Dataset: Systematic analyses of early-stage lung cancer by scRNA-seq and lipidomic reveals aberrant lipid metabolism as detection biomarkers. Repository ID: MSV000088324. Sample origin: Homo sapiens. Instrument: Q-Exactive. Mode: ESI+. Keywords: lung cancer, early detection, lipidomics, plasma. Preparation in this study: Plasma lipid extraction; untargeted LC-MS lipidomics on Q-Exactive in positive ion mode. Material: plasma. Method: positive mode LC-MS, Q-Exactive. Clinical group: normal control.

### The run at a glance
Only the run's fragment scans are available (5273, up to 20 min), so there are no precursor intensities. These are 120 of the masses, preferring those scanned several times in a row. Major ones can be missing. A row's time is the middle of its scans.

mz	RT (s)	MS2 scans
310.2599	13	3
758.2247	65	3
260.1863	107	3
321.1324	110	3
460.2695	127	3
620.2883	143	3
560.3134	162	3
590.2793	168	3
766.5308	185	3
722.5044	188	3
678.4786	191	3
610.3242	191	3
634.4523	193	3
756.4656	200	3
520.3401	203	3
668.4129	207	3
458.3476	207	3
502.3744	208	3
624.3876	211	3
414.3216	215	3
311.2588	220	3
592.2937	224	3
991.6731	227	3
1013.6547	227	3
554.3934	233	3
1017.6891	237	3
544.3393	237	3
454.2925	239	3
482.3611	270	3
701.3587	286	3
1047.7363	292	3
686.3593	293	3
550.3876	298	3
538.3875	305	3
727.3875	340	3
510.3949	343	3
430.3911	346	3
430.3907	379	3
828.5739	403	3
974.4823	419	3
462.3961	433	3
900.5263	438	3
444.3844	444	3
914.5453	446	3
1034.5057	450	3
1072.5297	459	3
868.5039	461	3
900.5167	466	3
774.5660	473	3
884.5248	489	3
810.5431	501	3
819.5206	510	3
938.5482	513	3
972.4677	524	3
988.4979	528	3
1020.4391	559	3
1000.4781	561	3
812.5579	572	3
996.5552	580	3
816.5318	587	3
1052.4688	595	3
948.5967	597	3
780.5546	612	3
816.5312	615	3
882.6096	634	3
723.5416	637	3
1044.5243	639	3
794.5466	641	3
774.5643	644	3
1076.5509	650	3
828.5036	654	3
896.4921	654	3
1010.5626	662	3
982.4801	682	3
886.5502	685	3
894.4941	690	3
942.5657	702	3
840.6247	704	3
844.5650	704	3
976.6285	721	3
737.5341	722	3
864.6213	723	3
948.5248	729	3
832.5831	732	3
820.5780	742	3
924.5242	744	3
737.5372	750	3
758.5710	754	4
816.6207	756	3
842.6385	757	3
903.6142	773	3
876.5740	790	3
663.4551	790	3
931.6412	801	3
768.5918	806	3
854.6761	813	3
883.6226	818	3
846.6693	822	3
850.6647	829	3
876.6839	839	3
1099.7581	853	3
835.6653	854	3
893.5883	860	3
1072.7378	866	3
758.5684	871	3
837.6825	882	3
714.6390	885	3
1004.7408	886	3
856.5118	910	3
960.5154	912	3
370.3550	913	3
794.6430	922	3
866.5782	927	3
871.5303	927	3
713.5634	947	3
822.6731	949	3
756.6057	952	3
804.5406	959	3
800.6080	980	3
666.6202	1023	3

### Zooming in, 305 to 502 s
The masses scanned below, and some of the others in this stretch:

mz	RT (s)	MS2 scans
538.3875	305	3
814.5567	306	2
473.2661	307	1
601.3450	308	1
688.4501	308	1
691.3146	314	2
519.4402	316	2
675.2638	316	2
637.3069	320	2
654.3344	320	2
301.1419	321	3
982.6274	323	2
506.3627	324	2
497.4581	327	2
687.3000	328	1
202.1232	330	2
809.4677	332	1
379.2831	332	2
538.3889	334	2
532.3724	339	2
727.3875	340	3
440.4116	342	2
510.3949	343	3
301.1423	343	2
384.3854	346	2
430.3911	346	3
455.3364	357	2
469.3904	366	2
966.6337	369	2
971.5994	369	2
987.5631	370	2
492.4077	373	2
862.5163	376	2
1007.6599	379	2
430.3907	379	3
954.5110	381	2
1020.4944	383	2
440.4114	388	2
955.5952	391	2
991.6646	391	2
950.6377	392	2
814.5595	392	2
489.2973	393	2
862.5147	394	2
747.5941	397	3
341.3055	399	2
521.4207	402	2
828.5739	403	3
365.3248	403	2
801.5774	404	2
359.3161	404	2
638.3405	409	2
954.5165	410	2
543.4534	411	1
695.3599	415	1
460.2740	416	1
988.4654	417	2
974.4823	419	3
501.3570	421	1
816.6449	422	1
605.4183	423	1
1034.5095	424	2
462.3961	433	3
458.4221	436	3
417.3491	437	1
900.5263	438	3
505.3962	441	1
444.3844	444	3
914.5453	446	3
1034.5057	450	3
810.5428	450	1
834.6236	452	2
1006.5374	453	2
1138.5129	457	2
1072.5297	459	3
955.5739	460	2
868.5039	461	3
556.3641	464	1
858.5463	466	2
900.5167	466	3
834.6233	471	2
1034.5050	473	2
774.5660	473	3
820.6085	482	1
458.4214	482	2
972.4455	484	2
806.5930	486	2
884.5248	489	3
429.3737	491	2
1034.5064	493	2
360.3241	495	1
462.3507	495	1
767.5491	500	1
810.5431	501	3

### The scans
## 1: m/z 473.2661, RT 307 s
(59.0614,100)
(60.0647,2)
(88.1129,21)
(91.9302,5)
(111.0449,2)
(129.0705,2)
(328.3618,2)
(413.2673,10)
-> By mass alone: 88.1129 C5H14N+, 59.0614 C2H7N2+. Candidate ion formulas, none certain: C26H37N2O6+ 0.13.

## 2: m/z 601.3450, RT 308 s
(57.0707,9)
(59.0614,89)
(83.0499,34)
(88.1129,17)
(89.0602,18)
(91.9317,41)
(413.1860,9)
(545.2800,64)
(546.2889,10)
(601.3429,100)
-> By mass alone: 89.0602 C4H9O2+, 88.1129 C5H14N+, 59.0614 C2H7N2+, 57.0707 C4H9+. Possible markers: 89.0602 (polyethylene glycol unit).

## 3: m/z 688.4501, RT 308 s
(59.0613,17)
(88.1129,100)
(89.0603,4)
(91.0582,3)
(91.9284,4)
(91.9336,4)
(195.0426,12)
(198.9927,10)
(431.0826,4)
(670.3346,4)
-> By mass alone: 88.1129 C5H14N+, 59.0613 C2H7N2+.

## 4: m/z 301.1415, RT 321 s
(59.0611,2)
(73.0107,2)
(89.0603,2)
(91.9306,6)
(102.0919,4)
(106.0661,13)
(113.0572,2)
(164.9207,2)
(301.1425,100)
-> By mass alone: 106.0661 C7H8N+, 89.0603 C4H9O2+, 59.0611 C2H7N2+. Possible markers: 89.0603 (polyethylene glycol unit).

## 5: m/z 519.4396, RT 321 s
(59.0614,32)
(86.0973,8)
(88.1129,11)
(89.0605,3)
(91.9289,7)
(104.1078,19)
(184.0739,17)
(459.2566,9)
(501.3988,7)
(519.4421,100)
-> By mass alone: 104.1078 C5H14NO+, 89.0605 C4H9O2+, 88.1129 C5H14N+, 86.0973 C5H12N+, 59.0614 C2H7N2+. Possible markers: 104.1078 (choline).

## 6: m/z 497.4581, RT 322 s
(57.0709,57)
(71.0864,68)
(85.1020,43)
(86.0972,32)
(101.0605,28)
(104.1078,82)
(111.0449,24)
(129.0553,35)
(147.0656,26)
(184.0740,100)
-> By mass alone: 104.1078 C5H14NO+, 86.0972 C5H12N+, 85.1020 C6H13+, 71.0864 C5H11+, 57.0709 C4H9+. Possible markers: 104.1078 (choline).

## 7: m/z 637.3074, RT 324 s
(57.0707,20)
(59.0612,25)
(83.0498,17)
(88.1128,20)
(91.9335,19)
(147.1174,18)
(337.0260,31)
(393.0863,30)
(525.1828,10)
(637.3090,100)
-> Ion formula probably C33H51O8P2+. (p = 0.51).
Peaks:
57.0707: C4H9+
83.0498: C5H7O+
147.1174: C11H15+
393.0863: C15H23O8P2+
525.1828: C25H35O8P2+ (C8H16 lost)
637.3090: precursor
Candidates for C33H50O8P2 [M+H]+, with the chance of each:
CC(C)(C)c1ccc(OP2(=O)OCC3(CO2)COP(=O)(Oc2ccc(C(C)(C)C)cc2C(C)(C)C)OC3)c(C(C)(C)C)c1 43%
other 57%

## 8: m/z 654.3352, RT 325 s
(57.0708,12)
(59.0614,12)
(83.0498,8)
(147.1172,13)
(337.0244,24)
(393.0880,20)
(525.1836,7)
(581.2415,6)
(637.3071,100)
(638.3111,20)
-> [M+NH4]+ of C33H50O8P2; best candidate, uncertain: CC(C)(C)c1ccc(OP2(=O)OCC3(CO2)COP(=O)(Oc2ccc(C(C)(C)C)cc2C(C)(C)C)OC3)c(C(C)(C)C)c1. (p = 0.62).
Peaks:
57.0708: C4H9+
83.0498: C5H7O+
147.1172: C11H15+
393.0880: C15H23O8P2+
525.1836: C25H35O8P2+ (C8H19N lost)
637.3071: C33H51O8P2+ (NH3 lost)
Candidates for C33H50O8P2 [M+NH4]+, with the chance of each:
CC(C)(C)c1ccc(OP2(=O)OCC3(CO2)COP(=O)(Oc2ccc(C(C)(C)C)cc2C(C)(C)C)OC3)c(C(C)(C)C)c1 62%
other 38%

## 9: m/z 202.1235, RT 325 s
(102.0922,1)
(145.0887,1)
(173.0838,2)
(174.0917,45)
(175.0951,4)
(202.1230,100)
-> [M+H]+ of C13H15NO; best candidate, uncertain: 6-ethoxy-2,4-dimethylquinoline, CCOc1ccc2nc(C)cc(C)c2c1. (p = 0.67). Likely class: Quinolines and derivatives.
Peaks:
174.0917: C11H12NO+ (C2H4 lost)
202.1230: precursor
Candidates for C13H15NO [M+H]+, with the chance of each:
6-ethoxy-2,4-dimethylquinoline, CCOc1ccc2nc(C)cc(C)c2c1 67%
other 33%

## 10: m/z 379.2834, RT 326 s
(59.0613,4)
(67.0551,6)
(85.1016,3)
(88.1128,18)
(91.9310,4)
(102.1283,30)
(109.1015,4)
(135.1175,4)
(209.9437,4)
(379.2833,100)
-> Ion formula probably C23H39O4+. Possibly formed in the source.

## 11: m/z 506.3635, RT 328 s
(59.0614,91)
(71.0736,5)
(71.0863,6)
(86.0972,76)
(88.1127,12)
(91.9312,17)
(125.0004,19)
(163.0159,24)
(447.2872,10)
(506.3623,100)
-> Ion formula probably C26H53NO6P+. (p = 0.80). Likely class: Glycerophospholipids. A better scan would help confirm this.
Peaks:
71.0863: C5H11+
86.0972: C5H12N+
88.1127: C5H14N+
125.0004: C2H6O4P+
163.0159: C5H8O4P+
447.2872: C23H44O6P+ (C3H9N lost)
506.3623: precursor

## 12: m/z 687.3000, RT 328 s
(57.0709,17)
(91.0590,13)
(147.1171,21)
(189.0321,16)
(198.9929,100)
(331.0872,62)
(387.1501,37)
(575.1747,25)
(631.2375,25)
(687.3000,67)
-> Neutral losses: C4H8 to 631.2375. By mass alone: 57.0709 C4H9+.

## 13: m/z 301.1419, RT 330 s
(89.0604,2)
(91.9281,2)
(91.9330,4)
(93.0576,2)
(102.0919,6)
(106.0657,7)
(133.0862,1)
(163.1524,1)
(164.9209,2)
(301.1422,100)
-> By mass alone: 106.0657 C7H8N+, 89.0604 C4H9O2+. Possible markers: 89.0604 (polyethylene glycol unit).

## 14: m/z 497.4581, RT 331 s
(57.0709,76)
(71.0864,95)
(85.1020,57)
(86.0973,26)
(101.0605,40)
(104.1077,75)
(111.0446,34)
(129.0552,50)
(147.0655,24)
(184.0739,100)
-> By mass alone: 104.1077 C5H14NO+, 86.0973 C5H12N+, 85.1020 C6H13+, 71.0864 C5H11+, 57.0709 C4H9+. Possible markers: 104.1077 (choline).

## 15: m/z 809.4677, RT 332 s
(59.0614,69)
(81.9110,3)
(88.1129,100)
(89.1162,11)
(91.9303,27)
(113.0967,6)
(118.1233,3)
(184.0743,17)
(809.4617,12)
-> By mass alone: 88.1129 C5H14N+, 59.0614 C2H7N2+.

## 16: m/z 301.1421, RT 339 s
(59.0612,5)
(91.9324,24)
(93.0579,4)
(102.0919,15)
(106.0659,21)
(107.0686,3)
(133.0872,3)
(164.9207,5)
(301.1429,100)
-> By mass alone: 106.0659 C7H8N+, 59.0612 C2H7N2+.

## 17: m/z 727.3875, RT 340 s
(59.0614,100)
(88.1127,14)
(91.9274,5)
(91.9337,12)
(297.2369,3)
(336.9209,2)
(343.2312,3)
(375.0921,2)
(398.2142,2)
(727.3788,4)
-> By mass alone: 88.1127 C5H14N+, 59.0614 C2H7N2+.

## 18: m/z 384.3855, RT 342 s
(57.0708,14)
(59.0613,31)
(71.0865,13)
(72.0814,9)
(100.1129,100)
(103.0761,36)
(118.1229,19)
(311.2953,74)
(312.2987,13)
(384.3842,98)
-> Tentatively Diethylaminoethyl stearate, CCCCCCCCCCCCCCCCCC(=O)OCCN(CC)CC or a related isomer (C24H49NO2, [M+H]+). (p = 0.59). Likely class: Fatty Acyls.
Peaks:
57.0708: C4H9+
71.0865: C5H11+
72.0814: C4H10N+
100.1129: C6H14N+
103.0761: C5H11O2+
118.1229: C6H16NO+
311.2953: C20H39O2+ (C4H11N lost)
384.3842: precursor

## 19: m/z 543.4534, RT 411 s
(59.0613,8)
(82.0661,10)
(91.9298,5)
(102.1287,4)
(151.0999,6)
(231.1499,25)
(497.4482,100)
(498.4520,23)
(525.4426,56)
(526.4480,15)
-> Neutral losses: H2O to 525.4426, CH2O2 to 497.4482. By mass alone: 82.0661 C5H8N+, 59.0613 C2H7N2+.

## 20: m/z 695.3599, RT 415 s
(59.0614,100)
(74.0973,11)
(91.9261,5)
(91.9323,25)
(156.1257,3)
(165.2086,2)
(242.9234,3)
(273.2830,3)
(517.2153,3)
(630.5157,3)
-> Ion formula probably C35H57N2O8P2+. This ion alone may not settle the call. (p = 0.50).
Peaks:
59.0614: C2H7N2+
74.0973: C4H12N+

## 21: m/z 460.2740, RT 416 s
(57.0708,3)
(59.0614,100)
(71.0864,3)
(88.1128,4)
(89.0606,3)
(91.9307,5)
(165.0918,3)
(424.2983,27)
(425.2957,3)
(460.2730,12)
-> Neutral losses: HCl to 424.2983. By mass alone: 59.0614 C2H7N2+.

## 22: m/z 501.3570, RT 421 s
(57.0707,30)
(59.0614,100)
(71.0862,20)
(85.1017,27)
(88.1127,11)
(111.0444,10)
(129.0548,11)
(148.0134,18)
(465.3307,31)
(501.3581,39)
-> By mass alone: 88.1127 C5H14N+, 85.1017 C6H13+, 71.0862 C5H11+, 59.0614 C2H7N2+, 57.0707 C4H9+.

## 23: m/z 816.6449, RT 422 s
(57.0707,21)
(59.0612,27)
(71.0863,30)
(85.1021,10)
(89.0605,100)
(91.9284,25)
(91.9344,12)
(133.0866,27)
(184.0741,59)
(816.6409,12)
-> phosphatidylcholine; PC 38:1; C46H90NO8P; [M+H]+.
Peaks:
57.0707: C4H9+
71.0863: C5H11+
85.1021: C6H13+

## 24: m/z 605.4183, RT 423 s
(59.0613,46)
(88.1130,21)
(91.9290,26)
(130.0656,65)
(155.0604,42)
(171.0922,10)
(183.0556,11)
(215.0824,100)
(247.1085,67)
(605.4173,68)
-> By mass alone: 88.1130 C5H14N+, 59.0613 C2H7N2+. Candidate ion formulas, none certain: C34H57N2O7+ 0.09.

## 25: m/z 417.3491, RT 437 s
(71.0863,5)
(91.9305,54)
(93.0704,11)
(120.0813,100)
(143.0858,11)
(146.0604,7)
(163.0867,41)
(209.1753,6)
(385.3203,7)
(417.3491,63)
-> By mass alone: 120.0813 C8H10N+, 93.0704 C7H9+, 71.0863 C5H11+. Possible markers: 120.0813 (phenylalanine immonium).

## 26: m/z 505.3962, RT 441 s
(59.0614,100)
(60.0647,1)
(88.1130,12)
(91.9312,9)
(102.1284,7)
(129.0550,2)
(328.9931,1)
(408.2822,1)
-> By mass alone: 102.1284 C6H16N+, 88.1130 C5H14N+, 59.0614 C2H7N2+.

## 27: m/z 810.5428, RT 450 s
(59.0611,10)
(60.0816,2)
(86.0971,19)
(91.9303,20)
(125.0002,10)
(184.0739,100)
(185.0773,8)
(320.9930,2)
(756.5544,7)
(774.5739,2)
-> By mass alone: 86.0971 C5H12N+, 59.0611 C2H7N2+.

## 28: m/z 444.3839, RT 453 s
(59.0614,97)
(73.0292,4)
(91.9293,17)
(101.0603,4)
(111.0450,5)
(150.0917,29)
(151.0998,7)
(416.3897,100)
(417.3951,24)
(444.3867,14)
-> Neutral losses: CO to 416.3897. By mass alone: 59.0614 C2H7N2+.

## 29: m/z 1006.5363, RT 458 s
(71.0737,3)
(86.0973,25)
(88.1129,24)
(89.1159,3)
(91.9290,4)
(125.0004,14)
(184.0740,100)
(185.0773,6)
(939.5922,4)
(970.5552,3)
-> By mass alone: 88.1129 C5H14N+, 86.0973 C5H12N+.

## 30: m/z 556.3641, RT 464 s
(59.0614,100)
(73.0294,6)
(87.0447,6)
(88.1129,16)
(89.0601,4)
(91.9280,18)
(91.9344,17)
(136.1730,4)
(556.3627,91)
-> By mass alone: 88.1129 C5H14N+, 87.0447 C4H7O2+, 73.0294 C3H5O2+, 59.0614 C2H7N2+.

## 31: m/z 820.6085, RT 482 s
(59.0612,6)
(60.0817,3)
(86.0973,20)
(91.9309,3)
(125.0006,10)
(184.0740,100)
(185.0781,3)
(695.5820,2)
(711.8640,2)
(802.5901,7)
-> By mass alone: 86.0973 C5H12N+, 59.0612 C2H7N2+.

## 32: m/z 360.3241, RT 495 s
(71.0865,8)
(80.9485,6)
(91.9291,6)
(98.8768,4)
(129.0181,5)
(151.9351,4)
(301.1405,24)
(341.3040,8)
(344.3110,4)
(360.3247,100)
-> Ion formula C22H43NNaO+; adduct and structure open. This ion alone may not settle the call.

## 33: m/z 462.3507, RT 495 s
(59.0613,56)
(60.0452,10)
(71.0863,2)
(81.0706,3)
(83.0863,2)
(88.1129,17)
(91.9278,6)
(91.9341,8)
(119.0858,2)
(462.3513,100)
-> By mass alone: 88.1129 C5H14N+, 81.0706 C6H9+, 60.0452 C2H6NO+, 59.0613 C2H7N2+. Candidate ion formulas, none certain: C30H44N3O+ 0.11.

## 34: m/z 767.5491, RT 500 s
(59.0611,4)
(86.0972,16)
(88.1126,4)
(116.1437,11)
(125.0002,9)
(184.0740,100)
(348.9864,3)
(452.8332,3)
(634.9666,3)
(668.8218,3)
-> By mass alone: 116.1437 C7H18N+, 86.0972 C5H12N+.

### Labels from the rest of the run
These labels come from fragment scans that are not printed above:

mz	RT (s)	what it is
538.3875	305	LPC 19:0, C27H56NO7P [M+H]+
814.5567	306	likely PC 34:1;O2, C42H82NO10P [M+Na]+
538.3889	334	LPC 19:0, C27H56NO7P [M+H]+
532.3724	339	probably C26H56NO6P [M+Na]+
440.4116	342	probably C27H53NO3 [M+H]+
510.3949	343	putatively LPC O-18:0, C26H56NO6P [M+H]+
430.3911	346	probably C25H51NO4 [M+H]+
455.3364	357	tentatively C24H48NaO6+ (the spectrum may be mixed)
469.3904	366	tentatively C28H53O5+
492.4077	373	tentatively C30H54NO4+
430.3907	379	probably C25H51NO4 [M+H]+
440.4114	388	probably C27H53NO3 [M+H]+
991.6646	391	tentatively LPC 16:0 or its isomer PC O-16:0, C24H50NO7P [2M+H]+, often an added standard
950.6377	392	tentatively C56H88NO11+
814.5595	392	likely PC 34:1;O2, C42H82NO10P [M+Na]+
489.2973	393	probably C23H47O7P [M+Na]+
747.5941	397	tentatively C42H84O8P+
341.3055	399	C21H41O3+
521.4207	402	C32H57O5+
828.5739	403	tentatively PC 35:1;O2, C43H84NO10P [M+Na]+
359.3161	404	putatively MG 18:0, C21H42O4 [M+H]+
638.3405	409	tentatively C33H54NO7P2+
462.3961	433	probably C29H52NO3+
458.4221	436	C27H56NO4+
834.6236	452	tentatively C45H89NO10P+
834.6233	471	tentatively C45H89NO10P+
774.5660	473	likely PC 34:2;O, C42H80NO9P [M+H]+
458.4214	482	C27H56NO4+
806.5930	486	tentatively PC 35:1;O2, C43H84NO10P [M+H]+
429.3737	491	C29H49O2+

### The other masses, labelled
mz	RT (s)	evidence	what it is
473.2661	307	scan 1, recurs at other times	unknown (perhaps background, or a peak's tail)
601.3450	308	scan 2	unknown
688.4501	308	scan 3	unknown
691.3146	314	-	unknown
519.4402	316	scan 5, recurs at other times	unknown (perhaps background, or a peak's tail)
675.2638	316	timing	probably [M+K]+ of the molecule that gives 654.3344 (C33H50O8P2), usually a lab contaminant
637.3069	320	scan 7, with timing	probably [M+H]+ of the molecule that gives 654.3344 (C33H50O8P2), usually a lab contaminant
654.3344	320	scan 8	tentatively CC(C)(C)c1ccc(OP2(=O)OCC3(CO2)COP(=O)(Oc2ccc(C(C)(C)C)cc2C(C)(C)C)OC3)c(C(C)(C)C)c1, C33H50O8P2 [M+NH4]+, usually a lab contaminant
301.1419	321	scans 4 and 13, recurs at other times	unknown (perhaps background, or a peak's tail)
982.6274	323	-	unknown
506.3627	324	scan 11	tentatively C26H53NO6P+
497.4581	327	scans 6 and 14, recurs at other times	unknown (perhaps background, or a peak's tail)
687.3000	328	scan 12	unknown
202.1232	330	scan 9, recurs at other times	tentatively 6-ethoxy-2,4-dimethylquinoline, C13H15NO [M+H]+ (perhaps background, or a peak's tail)
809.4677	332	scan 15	unknown
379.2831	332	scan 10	tentatively C23H39O4+
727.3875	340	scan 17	unknown
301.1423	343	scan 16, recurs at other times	unknown (perhaps background, or a peak's tail)
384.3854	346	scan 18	tentatively Diethylaminoethyl stearate or an isomer, C24H49NO2 [M+H]+, usually a lab contaminant
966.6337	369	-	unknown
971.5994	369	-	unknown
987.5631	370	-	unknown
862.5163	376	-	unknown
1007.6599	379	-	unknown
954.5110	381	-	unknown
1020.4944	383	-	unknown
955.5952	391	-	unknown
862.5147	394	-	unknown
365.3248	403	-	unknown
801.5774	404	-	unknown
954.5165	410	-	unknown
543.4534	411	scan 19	unknown
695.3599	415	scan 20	tentatively C35H57N2O8P2+
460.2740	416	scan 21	unknown
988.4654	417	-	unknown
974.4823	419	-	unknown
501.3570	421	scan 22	unknown
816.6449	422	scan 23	PC 38:1, C46H90NO8P [M+H]+
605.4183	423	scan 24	unknown
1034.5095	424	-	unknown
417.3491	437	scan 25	unknown
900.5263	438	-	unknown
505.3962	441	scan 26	unknown
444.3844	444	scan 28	unknown
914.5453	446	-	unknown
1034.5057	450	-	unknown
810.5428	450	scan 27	unknown
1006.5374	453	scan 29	unknown
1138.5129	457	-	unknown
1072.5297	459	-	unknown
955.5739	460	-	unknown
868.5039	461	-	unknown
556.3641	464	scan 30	unknown
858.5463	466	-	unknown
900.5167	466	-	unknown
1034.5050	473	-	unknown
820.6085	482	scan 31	unknown
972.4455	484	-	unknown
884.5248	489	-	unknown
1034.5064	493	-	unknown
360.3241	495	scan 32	probably C22H43NNaO+
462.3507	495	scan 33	unknown
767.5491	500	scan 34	unknown
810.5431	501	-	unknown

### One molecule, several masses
- At 320 s, 3 masses probably come from one molecule, tentatively CC(C)(C)c1ccc(OP2(=O)OCC3(CO2)COP(=O)(Oc2ccc(C(C)(C)C)cc2C(C)(C)C)OC3)c(C(C)(C)C)c1 (C33H50O8P2), usually a lab contaminant: 654.3344 [M+NH4]+, 637.3069 [M+H]+ and 675.2638 [M+K]+.